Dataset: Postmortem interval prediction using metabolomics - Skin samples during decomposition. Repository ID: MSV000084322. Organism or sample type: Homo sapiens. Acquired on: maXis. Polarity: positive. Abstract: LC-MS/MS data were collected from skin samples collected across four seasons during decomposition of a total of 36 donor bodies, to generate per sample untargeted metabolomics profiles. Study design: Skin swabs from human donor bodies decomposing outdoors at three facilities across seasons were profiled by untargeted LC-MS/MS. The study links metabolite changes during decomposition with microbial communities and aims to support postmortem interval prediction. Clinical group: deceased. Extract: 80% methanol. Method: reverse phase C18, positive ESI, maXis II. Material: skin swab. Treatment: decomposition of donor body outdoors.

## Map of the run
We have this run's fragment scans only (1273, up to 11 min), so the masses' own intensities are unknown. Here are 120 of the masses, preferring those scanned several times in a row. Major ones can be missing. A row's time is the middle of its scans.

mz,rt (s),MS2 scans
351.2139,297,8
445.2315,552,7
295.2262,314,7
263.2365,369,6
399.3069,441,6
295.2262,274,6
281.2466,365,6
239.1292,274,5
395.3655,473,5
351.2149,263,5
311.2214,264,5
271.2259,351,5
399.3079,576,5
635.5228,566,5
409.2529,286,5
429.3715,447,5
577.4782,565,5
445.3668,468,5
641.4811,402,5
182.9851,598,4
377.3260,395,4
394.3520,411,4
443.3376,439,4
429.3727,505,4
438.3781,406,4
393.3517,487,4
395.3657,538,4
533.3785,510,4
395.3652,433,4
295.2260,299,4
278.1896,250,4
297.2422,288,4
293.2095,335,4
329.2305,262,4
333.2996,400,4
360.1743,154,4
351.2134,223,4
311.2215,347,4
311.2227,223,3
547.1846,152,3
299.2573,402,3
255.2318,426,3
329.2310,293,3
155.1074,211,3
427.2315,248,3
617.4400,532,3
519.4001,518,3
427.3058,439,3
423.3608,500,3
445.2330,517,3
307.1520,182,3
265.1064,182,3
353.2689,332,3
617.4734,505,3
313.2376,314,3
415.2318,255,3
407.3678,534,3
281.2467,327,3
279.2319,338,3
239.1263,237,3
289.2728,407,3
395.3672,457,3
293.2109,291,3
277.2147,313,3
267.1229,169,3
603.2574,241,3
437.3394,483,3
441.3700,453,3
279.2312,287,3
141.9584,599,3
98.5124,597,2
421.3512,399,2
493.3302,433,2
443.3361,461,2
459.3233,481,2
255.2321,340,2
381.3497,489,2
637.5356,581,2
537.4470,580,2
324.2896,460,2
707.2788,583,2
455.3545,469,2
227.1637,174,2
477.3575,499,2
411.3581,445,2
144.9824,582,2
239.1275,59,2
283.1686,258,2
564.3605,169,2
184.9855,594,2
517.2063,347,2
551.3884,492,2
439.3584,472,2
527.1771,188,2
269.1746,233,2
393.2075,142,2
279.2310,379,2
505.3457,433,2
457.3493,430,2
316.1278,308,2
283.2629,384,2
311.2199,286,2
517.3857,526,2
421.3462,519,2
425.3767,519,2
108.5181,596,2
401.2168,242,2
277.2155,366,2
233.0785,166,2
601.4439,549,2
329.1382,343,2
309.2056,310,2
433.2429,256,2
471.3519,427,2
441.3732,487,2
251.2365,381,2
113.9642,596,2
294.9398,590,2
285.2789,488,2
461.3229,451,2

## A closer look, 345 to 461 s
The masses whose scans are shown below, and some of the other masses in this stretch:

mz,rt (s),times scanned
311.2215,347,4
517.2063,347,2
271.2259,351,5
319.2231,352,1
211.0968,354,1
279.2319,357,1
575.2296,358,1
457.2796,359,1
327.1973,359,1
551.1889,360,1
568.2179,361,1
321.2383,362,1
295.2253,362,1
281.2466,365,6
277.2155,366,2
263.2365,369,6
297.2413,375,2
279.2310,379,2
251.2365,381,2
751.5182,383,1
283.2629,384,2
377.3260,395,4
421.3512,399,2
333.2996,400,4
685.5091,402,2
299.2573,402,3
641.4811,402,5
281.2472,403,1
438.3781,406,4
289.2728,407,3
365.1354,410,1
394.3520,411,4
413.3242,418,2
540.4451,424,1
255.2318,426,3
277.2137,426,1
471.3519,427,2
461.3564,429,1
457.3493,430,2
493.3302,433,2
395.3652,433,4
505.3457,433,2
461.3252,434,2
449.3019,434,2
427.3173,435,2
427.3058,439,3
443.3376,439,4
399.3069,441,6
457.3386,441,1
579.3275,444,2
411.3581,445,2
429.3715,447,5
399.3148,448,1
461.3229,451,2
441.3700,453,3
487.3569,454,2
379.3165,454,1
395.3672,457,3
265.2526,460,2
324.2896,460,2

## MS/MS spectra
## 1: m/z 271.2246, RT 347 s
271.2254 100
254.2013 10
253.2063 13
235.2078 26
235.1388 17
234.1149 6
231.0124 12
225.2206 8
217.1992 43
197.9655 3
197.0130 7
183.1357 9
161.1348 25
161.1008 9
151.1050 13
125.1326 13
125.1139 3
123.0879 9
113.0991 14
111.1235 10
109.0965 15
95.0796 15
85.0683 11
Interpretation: Ion formula probably C16H31O3+. This scan alone may not settle the call. Much of the strong signal is not assigned to this ion.

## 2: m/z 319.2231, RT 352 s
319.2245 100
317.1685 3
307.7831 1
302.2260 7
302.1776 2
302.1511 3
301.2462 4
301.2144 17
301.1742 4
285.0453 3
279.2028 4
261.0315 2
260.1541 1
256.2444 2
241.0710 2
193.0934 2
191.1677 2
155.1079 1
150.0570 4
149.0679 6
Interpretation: Ion formula probably C20H31O3+. This scan alone may not settle the call.

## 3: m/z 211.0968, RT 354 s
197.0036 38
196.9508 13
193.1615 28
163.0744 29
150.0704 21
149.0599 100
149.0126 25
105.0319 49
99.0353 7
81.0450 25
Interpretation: [M+H]+ of C11H14O4; best candidate, uncertain: 2-(2-Hydroxyethoxy)ethyl benzoate, O=C(OCCOCCO)c1ccccc1.
Chance of each structure for C11H14O4 [M+H]+:
  2-(2-Hydroxyethoxy)ethyl benzoate, O=C(OCCOCCO)c1ccccc1, p=58%
  other, p=42%
Peak assignments:
  163.0744 C10H11O2+
  149.0599 C9H9O2+
  105.0319 C7H5O+

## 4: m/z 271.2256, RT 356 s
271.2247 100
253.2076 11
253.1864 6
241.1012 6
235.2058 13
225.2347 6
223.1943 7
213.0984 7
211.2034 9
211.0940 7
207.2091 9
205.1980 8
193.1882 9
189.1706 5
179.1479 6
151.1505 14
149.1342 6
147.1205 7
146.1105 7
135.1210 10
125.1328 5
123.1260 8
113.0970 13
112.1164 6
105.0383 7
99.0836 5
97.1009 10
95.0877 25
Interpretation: Ion formula probably C16H31O3+. This scan alone may not settle the call.

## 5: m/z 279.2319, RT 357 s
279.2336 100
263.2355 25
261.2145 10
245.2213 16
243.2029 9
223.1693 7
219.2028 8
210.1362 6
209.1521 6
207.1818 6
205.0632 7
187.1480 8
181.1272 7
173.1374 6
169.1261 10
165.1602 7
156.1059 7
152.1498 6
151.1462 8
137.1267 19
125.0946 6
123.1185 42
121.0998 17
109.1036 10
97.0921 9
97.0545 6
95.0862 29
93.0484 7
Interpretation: The ion is C18H31O2+.

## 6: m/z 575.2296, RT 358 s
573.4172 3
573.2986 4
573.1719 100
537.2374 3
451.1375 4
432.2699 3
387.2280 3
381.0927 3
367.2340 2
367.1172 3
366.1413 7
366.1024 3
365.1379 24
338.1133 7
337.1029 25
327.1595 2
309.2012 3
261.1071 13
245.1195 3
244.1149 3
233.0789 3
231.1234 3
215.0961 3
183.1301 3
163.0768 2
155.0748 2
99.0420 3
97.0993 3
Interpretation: Ion formula probably C31H36NaO9+. This scan alone may not settle the call.

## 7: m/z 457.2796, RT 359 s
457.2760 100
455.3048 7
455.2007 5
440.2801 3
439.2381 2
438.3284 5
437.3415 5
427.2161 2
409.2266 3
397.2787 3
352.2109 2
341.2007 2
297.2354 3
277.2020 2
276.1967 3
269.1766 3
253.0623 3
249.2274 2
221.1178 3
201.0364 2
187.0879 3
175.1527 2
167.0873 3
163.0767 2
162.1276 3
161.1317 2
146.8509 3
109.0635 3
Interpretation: Ion formula probably C22H42NaO8+. Another ion of the same compound would help confirm this.

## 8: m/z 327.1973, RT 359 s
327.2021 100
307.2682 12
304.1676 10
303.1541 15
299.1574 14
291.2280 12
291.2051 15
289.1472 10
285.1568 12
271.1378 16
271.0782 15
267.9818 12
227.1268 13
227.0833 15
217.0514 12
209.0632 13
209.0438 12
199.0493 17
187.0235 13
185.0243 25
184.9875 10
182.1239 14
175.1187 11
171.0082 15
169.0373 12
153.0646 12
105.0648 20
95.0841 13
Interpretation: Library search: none. Formula: undetermined. Losses from the precursor: C4H8 to 271.1378. Fragments with one fitting formula: 105.0648 C3H9N2O2+.

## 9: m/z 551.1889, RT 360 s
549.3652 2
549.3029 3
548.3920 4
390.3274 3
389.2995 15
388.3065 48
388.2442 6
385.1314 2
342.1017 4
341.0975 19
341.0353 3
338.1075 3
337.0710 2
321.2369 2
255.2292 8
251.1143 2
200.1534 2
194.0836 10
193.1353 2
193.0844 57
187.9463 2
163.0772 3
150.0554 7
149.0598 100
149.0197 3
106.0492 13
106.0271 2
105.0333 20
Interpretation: C30H31O10+; most likely C30H30O10 as [M+H]+. No structure assigned. This scan alone may not settle the call.
Chance of each structure for C30H30O10 [M+H]+:
  O=C(OCCOCCOC(=O)c1ccccc1C(=O)OCCOCCOC(=O)c1ccccc1)c1ccccc1 (in silico), p=18%
  other, p=82%
Peak assignments:
  193.0844 C11H13O3+
  149.0598 C9H9O2+
  105.0333 C7H5O+

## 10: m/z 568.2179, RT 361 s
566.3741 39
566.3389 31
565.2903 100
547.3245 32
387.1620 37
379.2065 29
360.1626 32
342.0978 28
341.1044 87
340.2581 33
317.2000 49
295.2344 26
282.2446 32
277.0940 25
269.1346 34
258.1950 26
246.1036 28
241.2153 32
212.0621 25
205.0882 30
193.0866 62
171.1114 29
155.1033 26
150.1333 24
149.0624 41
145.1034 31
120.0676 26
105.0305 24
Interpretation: Appears at about the same time as scan 9, and the two masses fit one molecule, C30H30O10, as [M+H]+ there and [M+NH4]+ here. That would make the ion C30H34NO10+.
Peak assignments:
  379.2065 C28H27O+
  342.0978 C18H16NO6+
  341.1044 C19H17O6+
  277.0940 C11H17O8+
  269.1346 C21H17+
  193.0866 C11H13O3+

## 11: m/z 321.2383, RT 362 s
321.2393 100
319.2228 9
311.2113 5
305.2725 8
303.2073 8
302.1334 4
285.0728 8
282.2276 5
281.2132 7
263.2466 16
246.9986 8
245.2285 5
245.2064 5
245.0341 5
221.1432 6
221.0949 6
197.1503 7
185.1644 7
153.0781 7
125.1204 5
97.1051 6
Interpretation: Ion formula probably C20H33O3+. This scan alone may not settle the call.

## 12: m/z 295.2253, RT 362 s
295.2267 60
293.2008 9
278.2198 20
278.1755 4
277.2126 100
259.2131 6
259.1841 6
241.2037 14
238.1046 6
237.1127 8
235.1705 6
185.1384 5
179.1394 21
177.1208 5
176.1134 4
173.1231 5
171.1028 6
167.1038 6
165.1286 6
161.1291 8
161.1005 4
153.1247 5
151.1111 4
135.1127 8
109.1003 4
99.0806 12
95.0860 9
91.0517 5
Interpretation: The ion is C18H31O3+.

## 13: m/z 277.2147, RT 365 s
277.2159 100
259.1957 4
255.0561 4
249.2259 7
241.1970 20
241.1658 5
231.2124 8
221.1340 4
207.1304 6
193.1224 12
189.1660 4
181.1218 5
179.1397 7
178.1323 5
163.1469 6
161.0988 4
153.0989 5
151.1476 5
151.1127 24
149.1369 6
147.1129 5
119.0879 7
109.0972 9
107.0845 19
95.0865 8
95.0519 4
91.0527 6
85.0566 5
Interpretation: Ion formula probably C18H29O2+.

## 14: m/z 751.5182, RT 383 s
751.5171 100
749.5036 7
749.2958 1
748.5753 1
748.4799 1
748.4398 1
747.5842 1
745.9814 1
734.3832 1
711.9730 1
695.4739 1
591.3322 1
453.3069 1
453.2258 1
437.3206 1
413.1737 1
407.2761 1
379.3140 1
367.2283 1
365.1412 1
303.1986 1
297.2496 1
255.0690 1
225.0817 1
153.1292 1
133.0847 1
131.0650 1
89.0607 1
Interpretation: Ion formula probably C37H76NaO13+. Another ion of the same compound would help confirm this.

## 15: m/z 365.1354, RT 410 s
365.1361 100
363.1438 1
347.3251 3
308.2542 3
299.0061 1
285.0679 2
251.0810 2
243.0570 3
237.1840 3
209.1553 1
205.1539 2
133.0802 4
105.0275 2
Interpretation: Ion formula probably C20H22NaO5+. Another ion of the same compound would help confirm this.

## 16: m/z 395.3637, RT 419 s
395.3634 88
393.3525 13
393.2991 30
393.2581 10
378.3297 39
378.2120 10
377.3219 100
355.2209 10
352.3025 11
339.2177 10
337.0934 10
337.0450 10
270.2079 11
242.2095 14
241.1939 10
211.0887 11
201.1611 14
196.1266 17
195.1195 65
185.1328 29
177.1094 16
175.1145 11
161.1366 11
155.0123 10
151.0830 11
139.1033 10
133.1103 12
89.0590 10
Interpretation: Ion formula probably C29H47+. This scan alone may not settle the call. Much of the strong signal is not assigned to this ion.

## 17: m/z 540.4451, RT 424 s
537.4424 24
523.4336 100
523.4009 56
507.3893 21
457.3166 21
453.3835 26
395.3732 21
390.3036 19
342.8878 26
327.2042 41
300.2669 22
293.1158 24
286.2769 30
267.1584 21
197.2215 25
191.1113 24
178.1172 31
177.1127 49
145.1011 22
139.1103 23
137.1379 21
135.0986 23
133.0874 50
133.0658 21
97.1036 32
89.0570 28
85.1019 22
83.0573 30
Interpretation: Ion formula probably C28H62NO8+.

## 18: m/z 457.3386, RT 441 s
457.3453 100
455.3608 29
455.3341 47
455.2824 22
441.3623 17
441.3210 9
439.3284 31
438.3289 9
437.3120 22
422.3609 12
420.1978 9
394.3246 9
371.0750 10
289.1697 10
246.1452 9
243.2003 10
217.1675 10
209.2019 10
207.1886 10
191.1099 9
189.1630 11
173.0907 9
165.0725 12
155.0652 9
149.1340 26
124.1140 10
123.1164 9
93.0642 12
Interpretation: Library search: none. Formula: undetermined. Losses from the precursor: H2O to 439.3284. Fragments with one fitting formula: 149.1340 C11H17+.

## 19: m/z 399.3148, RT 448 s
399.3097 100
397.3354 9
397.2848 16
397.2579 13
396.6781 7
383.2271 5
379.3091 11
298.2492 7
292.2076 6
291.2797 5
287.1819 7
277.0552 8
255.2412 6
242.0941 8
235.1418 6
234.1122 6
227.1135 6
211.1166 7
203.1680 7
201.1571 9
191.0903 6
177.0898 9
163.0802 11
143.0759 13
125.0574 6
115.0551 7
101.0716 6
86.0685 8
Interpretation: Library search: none. Formula: undetermined. Losses from the precursor: HF to 379.3091. Fragments with one fitting formula: 101.0716 C4H9N2O+.

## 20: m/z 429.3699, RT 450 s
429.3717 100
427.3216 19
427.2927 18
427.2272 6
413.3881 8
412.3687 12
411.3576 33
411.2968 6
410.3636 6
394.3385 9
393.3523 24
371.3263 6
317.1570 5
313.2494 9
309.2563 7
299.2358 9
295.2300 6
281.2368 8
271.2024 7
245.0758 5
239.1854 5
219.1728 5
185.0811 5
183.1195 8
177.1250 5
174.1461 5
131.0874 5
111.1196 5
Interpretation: Ion formula probably C29H49O2+.

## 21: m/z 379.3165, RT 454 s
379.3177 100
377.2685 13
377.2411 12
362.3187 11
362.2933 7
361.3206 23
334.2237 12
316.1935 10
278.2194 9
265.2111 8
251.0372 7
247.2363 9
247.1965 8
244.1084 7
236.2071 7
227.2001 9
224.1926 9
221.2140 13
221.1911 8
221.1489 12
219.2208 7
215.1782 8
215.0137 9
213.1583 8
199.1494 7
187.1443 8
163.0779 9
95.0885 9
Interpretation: Ion formula probably C22H44NaO3+. Another ion of the same compound would help confirm this.

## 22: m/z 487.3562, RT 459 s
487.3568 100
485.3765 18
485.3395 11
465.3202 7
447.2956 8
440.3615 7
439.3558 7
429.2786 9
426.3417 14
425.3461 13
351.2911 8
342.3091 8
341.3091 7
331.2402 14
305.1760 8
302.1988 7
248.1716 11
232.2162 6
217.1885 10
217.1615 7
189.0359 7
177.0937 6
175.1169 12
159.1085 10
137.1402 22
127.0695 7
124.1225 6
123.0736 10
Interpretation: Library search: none. Formula: undetermined. Losses from the precursor: CH4S to 439.3558.

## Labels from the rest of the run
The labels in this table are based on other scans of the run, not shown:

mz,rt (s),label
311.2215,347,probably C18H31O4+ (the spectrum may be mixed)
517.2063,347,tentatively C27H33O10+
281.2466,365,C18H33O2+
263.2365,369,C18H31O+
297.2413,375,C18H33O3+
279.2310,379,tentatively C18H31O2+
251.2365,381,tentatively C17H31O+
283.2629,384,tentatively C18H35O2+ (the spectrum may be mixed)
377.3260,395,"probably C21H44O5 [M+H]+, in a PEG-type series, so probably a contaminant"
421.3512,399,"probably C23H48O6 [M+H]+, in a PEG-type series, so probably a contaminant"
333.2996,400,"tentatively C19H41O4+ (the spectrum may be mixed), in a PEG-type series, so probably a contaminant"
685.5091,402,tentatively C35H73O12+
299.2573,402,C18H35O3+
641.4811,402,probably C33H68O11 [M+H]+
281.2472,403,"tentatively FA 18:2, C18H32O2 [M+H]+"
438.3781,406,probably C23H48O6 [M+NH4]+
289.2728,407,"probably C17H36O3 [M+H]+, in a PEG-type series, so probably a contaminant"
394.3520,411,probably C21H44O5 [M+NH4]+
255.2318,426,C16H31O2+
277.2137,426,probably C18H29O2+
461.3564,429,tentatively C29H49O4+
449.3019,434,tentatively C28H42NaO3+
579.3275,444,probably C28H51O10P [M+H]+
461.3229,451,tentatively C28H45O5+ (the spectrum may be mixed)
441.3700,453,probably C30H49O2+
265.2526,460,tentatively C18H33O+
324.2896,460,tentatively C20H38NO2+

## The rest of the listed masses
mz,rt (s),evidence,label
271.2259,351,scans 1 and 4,tentatively C16H31O3+ (the spectrum may be mixed)
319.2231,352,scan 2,tentatively C20H31O3+
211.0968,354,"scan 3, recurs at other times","tentatively 2-(2-Hydroxyethoxy)ethyl benzoate, C11H14O4 [M+H]+, usually a lab contaminant (perhaps background, or a peak's tail)"
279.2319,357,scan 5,probably C18H31O2+
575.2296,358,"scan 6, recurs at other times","tentatively C31H36NaO9+ (perhaps background, or a peak's tail)"
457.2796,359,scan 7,tentatively C22H42NaO8+
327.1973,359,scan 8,no label
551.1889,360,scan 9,probably C30H30O10 [M+H]+
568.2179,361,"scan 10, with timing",probably [M+NH4]+ of the molecule that gives 551.1889 (C30H30O10)
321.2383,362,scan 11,tentatively C20H33O3+
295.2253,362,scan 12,probably C18H31O3+
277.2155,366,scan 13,tentatively C18H29O2+
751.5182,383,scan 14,tentatively C37H76NaO13+
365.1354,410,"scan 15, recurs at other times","tentatively C20H22NaO5+ (perhaps background, or a peak's tail)"
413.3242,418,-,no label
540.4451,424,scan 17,tentatively C28H62NO8+
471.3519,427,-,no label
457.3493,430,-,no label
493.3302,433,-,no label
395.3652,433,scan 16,tentatively C29H47+ (the spectrum may be mixed)
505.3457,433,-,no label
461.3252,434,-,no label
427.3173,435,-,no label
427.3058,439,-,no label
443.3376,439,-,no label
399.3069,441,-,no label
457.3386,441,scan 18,no label
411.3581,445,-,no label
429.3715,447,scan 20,tentatively C29H49O2+
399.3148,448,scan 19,no label
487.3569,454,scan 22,no label
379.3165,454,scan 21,tentatively C22H44NaO3+
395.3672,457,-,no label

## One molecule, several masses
- At 360 s, 2 masses probably come from one molecule, C30H30O10: 551.1889 [M+H]+ and 568.2179 [M+NH4]+.